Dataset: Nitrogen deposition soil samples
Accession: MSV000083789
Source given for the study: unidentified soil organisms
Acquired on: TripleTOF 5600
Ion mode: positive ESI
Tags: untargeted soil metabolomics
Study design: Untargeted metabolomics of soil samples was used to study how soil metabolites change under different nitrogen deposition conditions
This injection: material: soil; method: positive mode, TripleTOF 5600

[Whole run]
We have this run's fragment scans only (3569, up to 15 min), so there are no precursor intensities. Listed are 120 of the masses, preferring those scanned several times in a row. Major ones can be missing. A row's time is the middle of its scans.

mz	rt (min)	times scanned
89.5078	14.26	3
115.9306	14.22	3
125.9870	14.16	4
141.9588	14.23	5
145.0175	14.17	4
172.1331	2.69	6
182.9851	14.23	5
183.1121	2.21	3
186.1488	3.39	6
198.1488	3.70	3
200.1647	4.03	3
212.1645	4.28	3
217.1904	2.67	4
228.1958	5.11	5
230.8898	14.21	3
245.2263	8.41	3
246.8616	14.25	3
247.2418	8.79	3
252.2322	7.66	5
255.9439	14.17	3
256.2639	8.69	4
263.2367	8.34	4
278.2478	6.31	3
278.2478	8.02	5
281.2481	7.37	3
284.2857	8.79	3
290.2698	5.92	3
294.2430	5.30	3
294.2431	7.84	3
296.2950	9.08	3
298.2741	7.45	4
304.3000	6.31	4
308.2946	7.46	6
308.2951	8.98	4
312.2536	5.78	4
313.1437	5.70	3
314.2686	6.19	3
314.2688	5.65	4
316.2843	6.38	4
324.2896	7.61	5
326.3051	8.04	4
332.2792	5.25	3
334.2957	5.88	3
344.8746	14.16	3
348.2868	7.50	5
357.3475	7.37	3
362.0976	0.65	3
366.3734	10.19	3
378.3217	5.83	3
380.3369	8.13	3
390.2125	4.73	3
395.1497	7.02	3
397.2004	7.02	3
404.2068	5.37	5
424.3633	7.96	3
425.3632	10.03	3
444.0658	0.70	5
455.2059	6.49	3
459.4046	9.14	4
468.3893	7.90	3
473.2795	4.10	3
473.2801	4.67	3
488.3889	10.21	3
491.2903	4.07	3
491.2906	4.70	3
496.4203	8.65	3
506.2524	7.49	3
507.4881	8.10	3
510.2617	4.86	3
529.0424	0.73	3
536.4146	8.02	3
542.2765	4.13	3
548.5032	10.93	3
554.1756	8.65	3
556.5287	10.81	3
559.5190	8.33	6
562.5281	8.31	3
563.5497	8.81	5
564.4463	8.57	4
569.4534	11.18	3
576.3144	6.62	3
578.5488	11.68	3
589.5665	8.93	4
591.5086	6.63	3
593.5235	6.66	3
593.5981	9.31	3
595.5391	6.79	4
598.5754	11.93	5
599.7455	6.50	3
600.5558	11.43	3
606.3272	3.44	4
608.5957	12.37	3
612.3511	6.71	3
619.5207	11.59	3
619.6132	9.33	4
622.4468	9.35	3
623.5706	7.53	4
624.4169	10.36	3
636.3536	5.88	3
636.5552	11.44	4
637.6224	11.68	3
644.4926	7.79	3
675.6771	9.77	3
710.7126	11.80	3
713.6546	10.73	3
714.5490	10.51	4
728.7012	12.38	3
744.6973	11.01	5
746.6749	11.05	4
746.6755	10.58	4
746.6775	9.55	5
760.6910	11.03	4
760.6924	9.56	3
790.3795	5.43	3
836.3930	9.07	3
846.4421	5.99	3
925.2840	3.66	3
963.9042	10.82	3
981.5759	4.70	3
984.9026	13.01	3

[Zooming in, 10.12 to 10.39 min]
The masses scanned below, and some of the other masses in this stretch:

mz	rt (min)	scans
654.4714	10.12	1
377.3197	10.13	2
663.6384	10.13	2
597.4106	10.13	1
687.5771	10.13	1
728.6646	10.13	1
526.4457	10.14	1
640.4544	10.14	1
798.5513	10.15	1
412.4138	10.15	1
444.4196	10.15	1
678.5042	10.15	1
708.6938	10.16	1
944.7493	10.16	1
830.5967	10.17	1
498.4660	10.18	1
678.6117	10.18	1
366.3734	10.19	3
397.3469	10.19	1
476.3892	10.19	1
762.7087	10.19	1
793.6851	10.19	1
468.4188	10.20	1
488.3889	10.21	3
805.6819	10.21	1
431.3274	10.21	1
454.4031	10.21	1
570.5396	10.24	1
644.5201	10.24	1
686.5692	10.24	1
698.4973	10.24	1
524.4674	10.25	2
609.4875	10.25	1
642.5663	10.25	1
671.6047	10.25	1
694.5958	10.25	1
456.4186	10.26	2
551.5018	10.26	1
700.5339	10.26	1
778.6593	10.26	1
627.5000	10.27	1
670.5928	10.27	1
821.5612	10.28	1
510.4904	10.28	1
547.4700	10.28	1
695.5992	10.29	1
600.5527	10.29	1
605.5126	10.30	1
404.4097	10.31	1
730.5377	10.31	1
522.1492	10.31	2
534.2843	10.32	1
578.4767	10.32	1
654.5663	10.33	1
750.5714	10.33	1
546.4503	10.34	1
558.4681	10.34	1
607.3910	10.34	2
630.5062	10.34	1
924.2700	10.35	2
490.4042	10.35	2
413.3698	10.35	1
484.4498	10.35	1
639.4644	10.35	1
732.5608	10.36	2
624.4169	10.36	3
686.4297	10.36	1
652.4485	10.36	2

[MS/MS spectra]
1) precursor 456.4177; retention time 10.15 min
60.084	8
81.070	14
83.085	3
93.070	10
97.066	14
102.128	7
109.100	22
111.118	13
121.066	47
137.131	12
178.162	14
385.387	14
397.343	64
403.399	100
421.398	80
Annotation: Best ion formula, uncertain: C31H54NO+. A better scan would help confirm this.

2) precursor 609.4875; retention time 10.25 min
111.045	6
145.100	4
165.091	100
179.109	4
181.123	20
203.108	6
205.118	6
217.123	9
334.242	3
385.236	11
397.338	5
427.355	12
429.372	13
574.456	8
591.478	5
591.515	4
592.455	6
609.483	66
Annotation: Ion formula C40H65O4+; adduct and structure open.
Assigned peaks:
  111.045 C6H7O2+
  165.091 C10H13O2+
  181.123 C11H17O2+
  203.108 C13H15O2+
  217.123 C14H17O2+
  385.236 C24H33O4+
  427.355 C29H47O2+
  429.372 C29H49O2+
  591.478 C40H63O3+
  609.483 C40H65O4+ precursor

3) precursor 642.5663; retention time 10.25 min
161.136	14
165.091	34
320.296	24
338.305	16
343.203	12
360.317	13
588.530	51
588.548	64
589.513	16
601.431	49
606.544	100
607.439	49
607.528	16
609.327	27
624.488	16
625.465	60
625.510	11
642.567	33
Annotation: Best ion formula, uncertain: C38H76NO6+.

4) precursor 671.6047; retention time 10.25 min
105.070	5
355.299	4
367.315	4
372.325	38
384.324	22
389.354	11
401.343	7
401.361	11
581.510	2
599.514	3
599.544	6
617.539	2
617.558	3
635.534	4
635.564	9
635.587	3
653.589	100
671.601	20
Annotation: Best ion formula, uncertain: C40H80NO6+. The selected precursor is its M+1 isotope peak.

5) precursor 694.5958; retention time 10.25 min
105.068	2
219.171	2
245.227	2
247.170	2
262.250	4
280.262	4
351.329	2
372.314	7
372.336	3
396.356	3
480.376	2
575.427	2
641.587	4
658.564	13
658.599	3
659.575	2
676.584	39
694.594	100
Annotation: Best ion formula, uncertain: C42H80NO6+.
Assigned peaks:
  245.227 C18H29+
  247.170 C16H23O2+
  262.250 C18H32N+
  280.262 C18H34NO+
  351.329 C23H43O2+
  372.314 C21H42NO4+
  676.584 C42H78NO5+
  694.594 C42H80NO6+ precursor

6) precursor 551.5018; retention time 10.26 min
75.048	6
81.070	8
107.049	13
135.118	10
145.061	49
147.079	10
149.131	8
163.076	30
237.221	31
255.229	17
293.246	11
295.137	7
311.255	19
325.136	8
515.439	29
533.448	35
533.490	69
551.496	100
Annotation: Best ion formula, uncertain: C35H67O4+.
Assigned peaks:
  81.070 C6H9+
  107.049 C7H7O+
  135.118 C10H15+
  147.079 C10H11O+
  149.131 C11H17+
  163.076 C10H11O2+
  237.221 C16H29O+
  293.246 C19H33O2+
  311.255 C19H35O3+
  533.490 C35H65O3+
  551.496 C35H67O4+ precursor

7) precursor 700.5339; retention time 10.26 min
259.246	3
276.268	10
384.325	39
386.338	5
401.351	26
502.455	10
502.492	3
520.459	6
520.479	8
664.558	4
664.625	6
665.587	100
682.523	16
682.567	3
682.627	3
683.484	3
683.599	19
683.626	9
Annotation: Best ion formula, uncertain: C39H74NO9+. Some main peaks are unassigned, so the spectrum may be mixed.

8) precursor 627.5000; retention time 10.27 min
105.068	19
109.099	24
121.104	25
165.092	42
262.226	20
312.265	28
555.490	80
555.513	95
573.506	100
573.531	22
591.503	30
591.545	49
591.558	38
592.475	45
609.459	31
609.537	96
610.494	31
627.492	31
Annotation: Ion formula C40H67O5+; adduct and structure open. This ion alone may not settle the call. Some main peaks are unassigned, so the spectrum may be mixed.

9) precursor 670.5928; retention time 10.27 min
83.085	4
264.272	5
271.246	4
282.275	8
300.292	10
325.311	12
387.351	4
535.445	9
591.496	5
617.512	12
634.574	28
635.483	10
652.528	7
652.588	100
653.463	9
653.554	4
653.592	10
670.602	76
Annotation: Best ion formula, uncertain: C40H80NO6+. A better scan would help confirm this.
Assigned peaks:
  300.292 C18H38NO2+
  325.311 C21H41O2+
  634.574 C40H76NO4+
  652.588 C40H78NO5+
  670.602 C40H80NO6+ precursor

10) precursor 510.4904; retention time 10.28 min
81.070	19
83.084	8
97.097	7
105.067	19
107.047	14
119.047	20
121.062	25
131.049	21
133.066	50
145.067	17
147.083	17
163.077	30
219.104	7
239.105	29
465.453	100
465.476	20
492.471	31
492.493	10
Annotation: Best ion formula, uncertain: C32H64NO3+. A better scan would help confirm this.

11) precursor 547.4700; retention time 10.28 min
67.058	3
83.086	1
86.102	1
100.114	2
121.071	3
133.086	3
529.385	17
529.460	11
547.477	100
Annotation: Losses from the precursor: H2O to 529.460. Fragments with one fitting formula: 83.086 C6H11+.

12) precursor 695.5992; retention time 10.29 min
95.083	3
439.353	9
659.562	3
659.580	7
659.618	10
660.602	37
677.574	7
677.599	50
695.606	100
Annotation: Losses from the precursor: HCl to 659.618, 2 H2O to 659.580.

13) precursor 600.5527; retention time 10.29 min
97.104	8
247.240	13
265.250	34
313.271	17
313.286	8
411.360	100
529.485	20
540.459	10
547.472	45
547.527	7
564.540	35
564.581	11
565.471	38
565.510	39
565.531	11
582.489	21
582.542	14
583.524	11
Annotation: Losses from the precursor: NH3 to 583.524, H2O to 582.542. Formula candidates: C38H70N3O2+, score 0.19.

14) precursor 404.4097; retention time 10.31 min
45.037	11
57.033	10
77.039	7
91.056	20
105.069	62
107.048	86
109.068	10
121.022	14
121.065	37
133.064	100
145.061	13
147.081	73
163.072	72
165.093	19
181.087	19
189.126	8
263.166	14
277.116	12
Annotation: Fragments with one fitting formula: 57.033 C3H5O+.

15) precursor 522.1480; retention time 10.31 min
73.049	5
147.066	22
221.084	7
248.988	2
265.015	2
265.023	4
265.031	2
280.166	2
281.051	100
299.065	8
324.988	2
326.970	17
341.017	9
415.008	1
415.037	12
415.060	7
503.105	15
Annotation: Reads as siloxane background ion.

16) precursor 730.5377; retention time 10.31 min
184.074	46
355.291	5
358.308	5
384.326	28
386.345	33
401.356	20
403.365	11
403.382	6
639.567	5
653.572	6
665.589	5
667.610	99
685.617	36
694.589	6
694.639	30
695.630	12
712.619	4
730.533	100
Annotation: Best ion formula, uncertain: C40H77NO8P+.

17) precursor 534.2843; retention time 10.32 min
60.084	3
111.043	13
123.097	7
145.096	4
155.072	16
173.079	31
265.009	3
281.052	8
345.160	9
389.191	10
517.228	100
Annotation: Best ion formula, uncertain: C32H40NO6+. This ion alone may not settle the call.

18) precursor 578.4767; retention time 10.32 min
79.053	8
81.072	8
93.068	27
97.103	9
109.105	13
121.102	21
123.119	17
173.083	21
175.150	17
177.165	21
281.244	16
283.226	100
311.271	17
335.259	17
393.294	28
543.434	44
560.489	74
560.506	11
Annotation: Ion formula C35H64NO5+; adduct and structure open.
Assigned peaks:
  79.053 C6H7+
  97.103 C7H13+
  121.102 C9H13+
  175.150 C13H19+
  177.165 C13H21+
  281.244 C18H33O2+
  283.226 C17H31O3+
  311.271 C23H35+
  335.259 C21H35O3+

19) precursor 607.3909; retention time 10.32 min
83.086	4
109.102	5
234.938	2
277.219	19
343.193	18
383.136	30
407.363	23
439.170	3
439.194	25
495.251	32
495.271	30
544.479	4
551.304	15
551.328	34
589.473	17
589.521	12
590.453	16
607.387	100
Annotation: Best ion formula, uncertain: C38H56O4P+. A better scan would help confirm this.

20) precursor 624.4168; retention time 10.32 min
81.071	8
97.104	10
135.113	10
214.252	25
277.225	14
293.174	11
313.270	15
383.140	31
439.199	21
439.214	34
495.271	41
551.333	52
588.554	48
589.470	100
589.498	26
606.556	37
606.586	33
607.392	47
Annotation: Best ion formula, uncertain: C38H59NO4P+. This ion alone may not settle the call.

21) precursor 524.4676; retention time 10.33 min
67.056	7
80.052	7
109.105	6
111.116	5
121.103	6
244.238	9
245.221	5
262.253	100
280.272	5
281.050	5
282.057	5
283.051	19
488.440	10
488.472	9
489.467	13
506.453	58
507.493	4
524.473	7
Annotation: Tentatively the lipid Cer 32:2;O3 (C32H61NO4, [M+H]+). A better scan would help confirm this.
Assigned peaks:
  111.116 C8H15+
  121.103 C9H13+
  262.253 C18H32N+
  506.453 C32H60NO3+
  524.473 C32H62NO4+ precursor

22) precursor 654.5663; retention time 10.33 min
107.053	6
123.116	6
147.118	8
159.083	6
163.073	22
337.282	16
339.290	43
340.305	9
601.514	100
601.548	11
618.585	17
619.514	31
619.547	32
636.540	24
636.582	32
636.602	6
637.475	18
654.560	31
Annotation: Best ion formula, uncertain: C39H76NO6+.
Assigned peaks:
  123.116 C9H15+
  147.118 C11H15+
  163.073 C10H11O2+
  339.290 C21H39O3+
  601.514 C39H69O4+
  654.560 C39H76NO6+ precursor

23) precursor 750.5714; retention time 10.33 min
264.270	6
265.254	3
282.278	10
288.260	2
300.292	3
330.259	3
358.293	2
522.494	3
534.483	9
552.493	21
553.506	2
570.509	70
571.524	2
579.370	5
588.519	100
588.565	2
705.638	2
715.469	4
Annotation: Tentatively the lipid HexCer 34:0;O5 (C40H79NO11, [M+H]+).
Assigned peaks:
  264.270 C18H34N+
  282.278 C18H36NO+
  552.493 C34H66NO4+
  570.509 C34H68NO5+
  579.370 C29H55O11+
  588.519 C34H70NO6+

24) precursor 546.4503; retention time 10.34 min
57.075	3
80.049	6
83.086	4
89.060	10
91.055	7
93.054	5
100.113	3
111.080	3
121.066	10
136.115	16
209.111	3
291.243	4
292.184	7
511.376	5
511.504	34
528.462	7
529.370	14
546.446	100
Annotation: Fragments with one fitting formula: 100.113 C6H14N+, 93.054 C3H9O3+, 91.055 C7H7+, 89.060 C4H9O2+, 83.086 C6H11+. Possible markers: 91.055 (benzyl or tropylium), 89.060 (polyethylene glycol unit).

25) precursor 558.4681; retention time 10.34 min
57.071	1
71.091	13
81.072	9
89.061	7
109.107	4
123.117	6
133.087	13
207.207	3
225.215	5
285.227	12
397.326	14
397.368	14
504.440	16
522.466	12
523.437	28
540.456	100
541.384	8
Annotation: Best ion formula, uncertain: C32H64NO6+. The call may need more than this one scan.
Assigned peaks:
  123.117 C9H15+
  397.368 C25H49O3+
  504.440 C32H58NO3+
  523.437 C32H59O5+
  540.456 C32H62NO5+

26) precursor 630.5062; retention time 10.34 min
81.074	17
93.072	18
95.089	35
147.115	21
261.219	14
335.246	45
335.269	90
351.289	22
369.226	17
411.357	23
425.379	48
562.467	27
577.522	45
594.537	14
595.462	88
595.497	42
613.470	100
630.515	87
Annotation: Ion formula C39H68NO5+; adduct and structure open. A better scan would help confirm this.

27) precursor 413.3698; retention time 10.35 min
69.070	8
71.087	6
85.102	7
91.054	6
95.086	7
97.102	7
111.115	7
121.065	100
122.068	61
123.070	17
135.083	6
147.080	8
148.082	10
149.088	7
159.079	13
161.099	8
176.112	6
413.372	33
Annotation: Best ion formula, uncertain: C29H47O+. The selected precursor is its M+2 isotope peak.

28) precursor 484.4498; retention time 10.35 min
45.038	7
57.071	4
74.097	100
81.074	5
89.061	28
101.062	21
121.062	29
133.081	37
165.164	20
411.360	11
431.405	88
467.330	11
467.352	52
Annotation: Fragments with one fitting formula: 89.061 C4H9O2+, 74.097 C4H12N+. Possible markers: 89.061 (polyethylene glycol unit).

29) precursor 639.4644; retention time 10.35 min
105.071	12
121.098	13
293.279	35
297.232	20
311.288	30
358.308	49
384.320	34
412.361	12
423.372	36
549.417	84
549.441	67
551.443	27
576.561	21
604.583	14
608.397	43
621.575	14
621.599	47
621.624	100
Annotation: No annotation.

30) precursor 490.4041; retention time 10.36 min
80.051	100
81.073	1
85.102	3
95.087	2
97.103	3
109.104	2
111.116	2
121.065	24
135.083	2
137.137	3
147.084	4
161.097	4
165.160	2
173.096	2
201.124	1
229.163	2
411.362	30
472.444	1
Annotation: Best ion formula, uncertain: C34H52NO+.
Assigned peaks:
  80.051 C5H6N+
  121.065 C8H9O+
  411.362 C29H47O+

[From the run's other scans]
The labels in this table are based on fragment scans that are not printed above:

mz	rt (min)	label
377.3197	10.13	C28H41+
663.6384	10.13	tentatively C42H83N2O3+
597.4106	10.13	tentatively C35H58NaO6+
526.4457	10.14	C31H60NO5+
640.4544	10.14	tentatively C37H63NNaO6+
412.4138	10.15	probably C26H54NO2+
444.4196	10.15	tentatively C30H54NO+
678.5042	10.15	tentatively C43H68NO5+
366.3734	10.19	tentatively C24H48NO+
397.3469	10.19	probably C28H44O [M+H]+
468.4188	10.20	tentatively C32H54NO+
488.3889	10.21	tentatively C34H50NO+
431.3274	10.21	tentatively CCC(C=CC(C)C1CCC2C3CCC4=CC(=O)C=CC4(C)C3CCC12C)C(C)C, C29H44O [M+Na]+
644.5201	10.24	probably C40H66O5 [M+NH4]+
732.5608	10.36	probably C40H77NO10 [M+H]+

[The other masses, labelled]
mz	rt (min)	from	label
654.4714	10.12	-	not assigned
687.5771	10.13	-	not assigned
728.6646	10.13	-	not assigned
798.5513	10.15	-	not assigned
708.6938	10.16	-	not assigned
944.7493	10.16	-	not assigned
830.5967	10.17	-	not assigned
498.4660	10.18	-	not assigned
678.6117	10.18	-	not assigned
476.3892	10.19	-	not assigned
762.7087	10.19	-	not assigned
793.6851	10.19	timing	probably [2M+H]+ of the molecule that gives 397.3469 (C28H44O)
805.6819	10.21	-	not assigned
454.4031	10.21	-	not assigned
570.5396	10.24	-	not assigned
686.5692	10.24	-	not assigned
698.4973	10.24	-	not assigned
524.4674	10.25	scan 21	tentatively Cer 32:2;O3, C32H61NO4 [M+H]+
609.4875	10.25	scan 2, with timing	probably [M+H-H2O]+ of the molecule that gives 644.5201 (C40H66O5)
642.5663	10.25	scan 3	tentatively C38H76NO6+
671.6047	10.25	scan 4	perhaps an isotope peak of C40H80NO6+
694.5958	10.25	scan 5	tentatively C42H80NO6+
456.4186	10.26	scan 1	tentatively C31H54NO+
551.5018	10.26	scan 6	tentatively C35H67O4+
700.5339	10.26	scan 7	tentatively C39H74NO9+ (the spectrum may be mixed)
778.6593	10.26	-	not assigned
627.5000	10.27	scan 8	probably C40H67O5+ (the spectrum may be mixed)
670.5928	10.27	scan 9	tentatively C40H80NO6+
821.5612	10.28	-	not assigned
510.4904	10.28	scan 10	tentatively C32H64NO3+
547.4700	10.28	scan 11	not assigned
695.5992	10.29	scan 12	not assigned
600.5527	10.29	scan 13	not assigned
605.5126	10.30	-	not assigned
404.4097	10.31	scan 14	not assigned
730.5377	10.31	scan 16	tentatively C40H77NO8P+
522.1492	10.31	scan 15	probably a siloxane background ion
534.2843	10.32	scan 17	tentatively C32H40NO6+
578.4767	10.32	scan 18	C35H64NO5+
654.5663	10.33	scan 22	tentatively C39H76NO6+
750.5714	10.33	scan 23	tentatively HexCer 34:0;O5, C40H79NO11 [M+H]+
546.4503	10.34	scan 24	not assigned
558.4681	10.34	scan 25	tentatively C32H64NO6+
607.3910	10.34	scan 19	tentatively C38H56O4P+
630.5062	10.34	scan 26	probably C39H68NO5+
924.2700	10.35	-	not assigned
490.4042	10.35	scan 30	tentatively C34H52NO+
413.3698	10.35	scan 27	perhaps an isotope peak of C29H47O+
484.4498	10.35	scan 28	not assigned
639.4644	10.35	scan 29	not assigned
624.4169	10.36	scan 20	tentatively C38H59NO4P+
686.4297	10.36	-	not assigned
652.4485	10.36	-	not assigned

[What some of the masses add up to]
- At 10.19 min, 2 masses probably come from one molecule, C28H44O: 397.3469 [M+H]+ and 793.6851 [2M+H]+.
- At 10.24 min, 2 masses probably come from one molecule, C40H66O5: 644.5201 [M+NH4]+ and 609.4875 [M+H-H2O]+.